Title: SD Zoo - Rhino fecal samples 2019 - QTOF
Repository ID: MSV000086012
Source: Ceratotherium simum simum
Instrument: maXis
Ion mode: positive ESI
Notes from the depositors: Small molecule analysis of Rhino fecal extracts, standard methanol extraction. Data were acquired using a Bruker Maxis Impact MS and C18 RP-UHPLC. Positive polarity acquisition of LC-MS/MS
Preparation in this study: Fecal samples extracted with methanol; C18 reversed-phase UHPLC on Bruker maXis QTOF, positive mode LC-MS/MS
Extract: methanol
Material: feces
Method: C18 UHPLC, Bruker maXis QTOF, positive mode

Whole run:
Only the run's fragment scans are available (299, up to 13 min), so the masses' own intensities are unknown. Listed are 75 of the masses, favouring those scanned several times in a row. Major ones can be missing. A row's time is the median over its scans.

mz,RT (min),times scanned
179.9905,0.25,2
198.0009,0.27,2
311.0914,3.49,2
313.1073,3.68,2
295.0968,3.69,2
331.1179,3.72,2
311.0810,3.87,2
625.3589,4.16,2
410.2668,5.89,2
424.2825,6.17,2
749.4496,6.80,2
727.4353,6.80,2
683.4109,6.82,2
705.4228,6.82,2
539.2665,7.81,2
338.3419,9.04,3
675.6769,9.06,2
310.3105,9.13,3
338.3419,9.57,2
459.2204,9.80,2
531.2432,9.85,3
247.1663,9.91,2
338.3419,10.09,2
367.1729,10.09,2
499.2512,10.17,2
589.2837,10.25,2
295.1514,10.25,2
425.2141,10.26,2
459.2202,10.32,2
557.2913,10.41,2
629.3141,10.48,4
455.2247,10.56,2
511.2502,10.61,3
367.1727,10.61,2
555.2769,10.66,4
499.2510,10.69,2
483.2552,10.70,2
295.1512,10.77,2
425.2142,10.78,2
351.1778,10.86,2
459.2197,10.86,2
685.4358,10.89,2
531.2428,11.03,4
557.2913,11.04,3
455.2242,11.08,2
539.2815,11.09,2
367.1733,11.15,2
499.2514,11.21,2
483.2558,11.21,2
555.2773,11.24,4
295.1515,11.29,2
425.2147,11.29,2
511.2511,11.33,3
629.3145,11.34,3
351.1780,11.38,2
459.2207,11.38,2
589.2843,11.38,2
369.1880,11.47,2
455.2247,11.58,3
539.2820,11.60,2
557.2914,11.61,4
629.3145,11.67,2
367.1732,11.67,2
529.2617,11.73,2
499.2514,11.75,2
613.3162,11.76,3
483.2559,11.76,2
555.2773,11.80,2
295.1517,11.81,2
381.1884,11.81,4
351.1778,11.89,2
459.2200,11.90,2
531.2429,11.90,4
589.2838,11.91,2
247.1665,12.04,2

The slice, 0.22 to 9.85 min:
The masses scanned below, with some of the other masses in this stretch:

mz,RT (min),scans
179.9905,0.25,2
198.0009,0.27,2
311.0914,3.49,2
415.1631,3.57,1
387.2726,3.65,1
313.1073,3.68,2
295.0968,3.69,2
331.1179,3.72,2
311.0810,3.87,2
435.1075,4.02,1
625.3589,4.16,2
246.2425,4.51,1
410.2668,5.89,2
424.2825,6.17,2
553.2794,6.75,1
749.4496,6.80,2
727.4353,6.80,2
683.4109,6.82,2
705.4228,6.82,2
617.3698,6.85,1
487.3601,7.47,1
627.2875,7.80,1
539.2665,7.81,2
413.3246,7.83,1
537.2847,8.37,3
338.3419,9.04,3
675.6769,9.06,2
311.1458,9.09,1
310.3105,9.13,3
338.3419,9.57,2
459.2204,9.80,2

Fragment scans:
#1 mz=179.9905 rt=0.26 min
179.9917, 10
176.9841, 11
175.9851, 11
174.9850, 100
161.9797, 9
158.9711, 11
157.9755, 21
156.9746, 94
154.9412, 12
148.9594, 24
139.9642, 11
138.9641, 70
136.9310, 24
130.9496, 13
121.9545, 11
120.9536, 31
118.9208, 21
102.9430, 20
Likely inorganic or metal-containing ion.

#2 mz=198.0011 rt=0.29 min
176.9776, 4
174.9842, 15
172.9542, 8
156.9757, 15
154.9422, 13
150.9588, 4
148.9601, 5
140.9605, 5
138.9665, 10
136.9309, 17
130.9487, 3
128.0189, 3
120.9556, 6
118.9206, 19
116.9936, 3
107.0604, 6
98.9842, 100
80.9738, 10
Likely inorganic or metal-containing ion.

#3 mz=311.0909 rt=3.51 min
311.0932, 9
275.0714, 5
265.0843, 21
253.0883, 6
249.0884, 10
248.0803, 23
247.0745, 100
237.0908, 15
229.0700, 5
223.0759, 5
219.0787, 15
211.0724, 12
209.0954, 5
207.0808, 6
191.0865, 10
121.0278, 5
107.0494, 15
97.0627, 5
Likely formula C18H14O5 ([M+H]+, ion C18H15O5+).
Fragment ions:
- 311.0932: C18H15O5+ precursor
- 275.0714: C18H11O3+ (2 H2O lost)
- 265.0843: C17H13O3+ (CH2O2 lost)
- 247.0745: C17H11O2+ (CH2O2 + H2O lost)
- 237.0908: C16H13O2+ (C2H2O3 lost)
- 209.0954: C15H13O+
- 207.0808: C15H11O+
- 191.0865: C15H11+
- 121.0278: C7H5O2+
- 107.0494: C7H7O+

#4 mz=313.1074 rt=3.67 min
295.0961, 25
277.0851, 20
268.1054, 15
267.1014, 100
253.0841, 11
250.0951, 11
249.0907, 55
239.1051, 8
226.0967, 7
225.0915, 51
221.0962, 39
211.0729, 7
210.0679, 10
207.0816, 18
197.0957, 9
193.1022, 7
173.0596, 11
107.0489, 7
Likely formula C18H16O5 ([M+H]+, ion C18H17O5+).
Fragment ions:
- 295.0961: C18H15O4+ (H2O lost)
- 277.0851: C18H13O3+ (2 H2O lost)
- 267.1014: C17H15O3+ (CH2O2 lost)
- 253.0841: C16H13O3+ (C2H4O2 lost)
- 249.0907: C17H13O2+ (CH2O2 + H2O lost)
- 239.1051: C16H15O2+ (C2H2O3 lost)
- 225.0915: C15H13O2+ (C3H4O3 lost)
- 221.0962: C16H13O+ (C2H4O4 lost)
- 207.0816: C15H11O+
- 197.0957: C14H13O+
- 193.1022: C15H13+
- 173.0596: C11H9O2+
- 107.0489: C7H7O+

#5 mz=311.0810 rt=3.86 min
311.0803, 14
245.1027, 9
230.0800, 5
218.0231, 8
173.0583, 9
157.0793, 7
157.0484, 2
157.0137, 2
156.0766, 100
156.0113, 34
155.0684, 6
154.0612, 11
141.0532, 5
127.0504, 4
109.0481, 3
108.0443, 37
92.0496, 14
Likely Sulfadimethoxine, COc1cc(NS(=O)(=O)c2ccc(N)cc2)nc(OC)n1 (C12H14N4O4S, [M+H]+). Class: Benzene and substituted derivatives.
Possible structures for C12H14N4O4S [M+H]+ (probability):
- Sulfadimethoxine, COc1cc(NS(=O)(=O)c2ccc(N)cc2)nc(OC)n1: 79%
- sulphamoprine, COc1cc(OC)nc(NS(=O)(=O)c2ccc(N)cc2)n1: 9%
- Sulfadoxine, COc1ncnc(NS(=O)(=O)c2ccc(N)cc2)c1OC: 5%
- not listed: 7%
Fragment ions:
- 311.0803: C12H15N4O4S+ precursor
- 245.1027: C12H13N4O2+ (H2O2S lost)
- 218.0231: C6H8N3O4S+ from *S(=O)(=O)Nc1cc(OC)nc(OC)n1
- 156.0766: C6H10N3O2+ from *Nc1cc(OC)nc(OC)n1
- 156.0113: C6H6NO2S+ from *S(=O)(=O)c1ccc(N)cc1
- 154.0612: C6H8N3O2+ from *Nc1cc(OC)nc(OC)n1
- 108.0443: C6H6NO+
- 92.0496: C6H6N+ from *c1ccc(N)cc1

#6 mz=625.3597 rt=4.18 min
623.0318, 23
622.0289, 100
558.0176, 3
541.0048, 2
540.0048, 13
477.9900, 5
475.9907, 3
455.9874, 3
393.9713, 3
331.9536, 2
Ion formula C34H49N4O7+; adduct and structure open. This scan alone may not settle the call. Some main peaks are unassigned, so the spectrum may be mixed.

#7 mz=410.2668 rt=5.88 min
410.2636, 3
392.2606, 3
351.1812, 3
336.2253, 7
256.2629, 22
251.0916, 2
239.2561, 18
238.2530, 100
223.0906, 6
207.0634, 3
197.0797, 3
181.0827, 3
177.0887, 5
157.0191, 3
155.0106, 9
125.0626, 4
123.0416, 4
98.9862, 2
Likely the lipid LPE O-14:1 (C19H40NO6P, [M+H]+).
Fragment ions:
- 410.2636: C19H41NO6P+ precursor
- 256.2629: C16H34NO+
- 238.2530: C16H32N+
- 155.0106: C3H8O5P+

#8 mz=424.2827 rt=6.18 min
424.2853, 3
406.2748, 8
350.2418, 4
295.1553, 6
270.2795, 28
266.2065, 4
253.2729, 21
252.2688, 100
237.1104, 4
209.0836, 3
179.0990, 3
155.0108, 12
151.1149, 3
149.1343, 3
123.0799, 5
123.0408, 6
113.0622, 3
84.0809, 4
Likely formula C20H42NO6P ([M+H]+, ion C20H43NO6P+). Class: Glycerophospholipids.
Fragment ions:
- 424.2853: C20H43NO6P+ precursor
- 406.2748: C20H41NO5P+ (H2O lost)
- 270.2795: C17H36NO+
- 252.2688: C17H34N+
- 155.0108: C3H8O5P+
- 123.0799: C8H11O+

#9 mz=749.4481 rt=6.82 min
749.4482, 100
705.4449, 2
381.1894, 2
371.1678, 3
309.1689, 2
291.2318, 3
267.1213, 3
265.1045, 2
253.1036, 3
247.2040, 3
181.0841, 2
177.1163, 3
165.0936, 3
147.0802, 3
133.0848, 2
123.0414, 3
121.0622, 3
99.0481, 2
Best ion formula, uncertain: C34H69O17+. This scan alone may not settle the call.

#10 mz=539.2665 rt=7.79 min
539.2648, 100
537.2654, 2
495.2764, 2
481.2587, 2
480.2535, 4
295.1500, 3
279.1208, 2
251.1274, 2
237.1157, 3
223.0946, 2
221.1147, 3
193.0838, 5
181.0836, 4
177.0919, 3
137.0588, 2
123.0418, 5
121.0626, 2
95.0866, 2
Neutral losses: CO2 to 495.2764. Fragments with one fitting formula: 95.0866 C7H11+. No confident formula. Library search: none.

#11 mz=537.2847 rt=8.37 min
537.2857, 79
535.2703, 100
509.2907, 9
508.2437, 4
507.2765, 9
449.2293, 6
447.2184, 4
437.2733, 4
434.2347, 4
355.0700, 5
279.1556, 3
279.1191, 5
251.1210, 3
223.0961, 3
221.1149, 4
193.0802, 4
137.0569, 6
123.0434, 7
Best ion formula, uncertain: C33H37N4O3+. This scan alone may not settle the call.

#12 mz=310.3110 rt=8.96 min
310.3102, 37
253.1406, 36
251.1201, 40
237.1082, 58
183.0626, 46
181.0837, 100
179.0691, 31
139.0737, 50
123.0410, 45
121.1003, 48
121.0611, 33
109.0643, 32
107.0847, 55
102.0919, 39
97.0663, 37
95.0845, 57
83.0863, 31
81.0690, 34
Best ion formula, uncertain: C20H40NO+. This scan alone may not settle the call. Some main peaks are unassigned, so the spectrum may be mixed.

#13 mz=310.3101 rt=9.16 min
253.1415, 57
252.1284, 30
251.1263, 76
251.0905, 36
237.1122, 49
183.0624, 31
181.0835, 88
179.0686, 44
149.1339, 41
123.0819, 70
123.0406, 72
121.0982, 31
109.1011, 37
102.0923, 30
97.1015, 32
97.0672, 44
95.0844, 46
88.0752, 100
Best ion formula, uncertain: C20H40NO+. This scan alone may not settle the call. Some main peaks are unassigned, so the spectrum may be mixed.

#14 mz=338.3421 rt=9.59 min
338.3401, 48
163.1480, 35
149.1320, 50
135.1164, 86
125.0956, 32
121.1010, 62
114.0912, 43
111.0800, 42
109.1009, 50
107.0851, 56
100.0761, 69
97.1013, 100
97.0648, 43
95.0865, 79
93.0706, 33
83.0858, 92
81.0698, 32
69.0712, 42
Likely formula C22H43NO ([M+H]+, ion C22H44NO+). Class: Fatty Acyls.
Fragment ions:
- 338.3401: C22H44NO+ precursor
- 163.1480: C12H19+
- 149.1320: C11H17+
- 135.1164: C10H15+
- 125.0956: C8H13O+
- 121.1010: C9H13+
- 114.0912: C6H12NO+
- 111.0800: C7H11O+
- 109.1009: C8H13+
- 107.0851: C8H11+
- 100.0761: C5H10NO+
- 97.1013: C7H13+
- 97.0648: C6H9O+
- 95.0865: C7H11+
- 93.0706: C7H9+
- 83.0858: C6H11+
- 81.0698: C6H9+
- 69.0712: C5H9+

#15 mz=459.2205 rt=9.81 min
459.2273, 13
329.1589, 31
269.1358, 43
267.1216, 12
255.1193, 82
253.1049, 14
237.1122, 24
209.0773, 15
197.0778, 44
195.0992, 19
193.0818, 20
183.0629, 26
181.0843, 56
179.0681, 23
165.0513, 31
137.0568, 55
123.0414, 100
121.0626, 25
Best ion formula, uncertain: C20H36NaO10+. Another ion of the same compound would help confirm this.
Fragment ions:
- 269.1358: C12H22NaO5+
- 253.1049: C11H18NaO5+

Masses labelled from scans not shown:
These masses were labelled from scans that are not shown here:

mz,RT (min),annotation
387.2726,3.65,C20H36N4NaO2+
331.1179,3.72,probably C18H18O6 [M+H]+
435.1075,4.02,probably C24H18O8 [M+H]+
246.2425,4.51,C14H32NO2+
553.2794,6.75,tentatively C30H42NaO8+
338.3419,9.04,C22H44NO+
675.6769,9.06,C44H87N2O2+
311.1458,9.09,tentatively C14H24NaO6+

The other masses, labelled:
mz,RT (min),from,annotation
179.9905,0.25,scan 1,probably an inorganic or metal-containing ion
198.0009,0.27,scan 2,probably an inorganic or metal-containing ion
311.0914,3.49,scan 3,probably C18H14O5 [M+H]+
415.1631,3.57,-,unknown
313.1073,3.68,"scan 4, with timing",probably [M+H-H2O]+ of the molecule that gives 331.1179 (C18H18O6)
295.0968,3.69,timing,probably [M+H-2H2O]+ of the molecule that gives 331.1179 (C18H18O6)
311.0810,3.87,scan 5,"likely Sulfadimethoxine, C12H14N4O4S [M+H]+, often an added standard"
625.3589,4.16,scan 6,probably C34H49N4O7+ (the spectrum may be mixed)
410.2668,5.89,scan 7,"likely LPE O-14:1, C19H40NO6P [M+H]+"
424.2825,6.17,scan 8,probably C20H42NO6P [M+H]+
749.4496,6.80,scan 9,"tentatively C34H69O17+, in a PEG-type series, so probably a contaminant"
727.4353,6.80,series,"likely a PEG-type polymer or detergent, in a series 44.026 Da apart in neutral mass"
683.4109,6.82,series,"likely a PEG-type polymer or detergent, in a series 44.026 Da apart in neutral mass"
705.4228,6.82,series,"likely a PEG-type polymer or detergent, in a series 44.026 Da apart in neutral mass"
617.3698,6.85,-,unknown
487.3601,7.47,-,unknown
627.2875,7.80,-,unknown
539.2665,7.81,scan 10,unknown
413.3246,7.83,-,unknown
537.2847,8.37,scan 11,tentatively C33H37N4O3+
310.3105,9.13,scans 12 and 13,tentatively C20H40NO+ (the spectrum may be mixed)
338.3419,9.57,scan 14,probably C22H43NO [M+H]+
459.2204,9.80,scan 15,tentatively C20H36NaO10+

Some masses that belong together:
- At 3.72 min, 3 masses probably come from one molecule, C18H18O6: 331.1179 [M+H]+, 313.1073 [M+H-H2O]+ and 295.0968 [M+H-2H2O]+.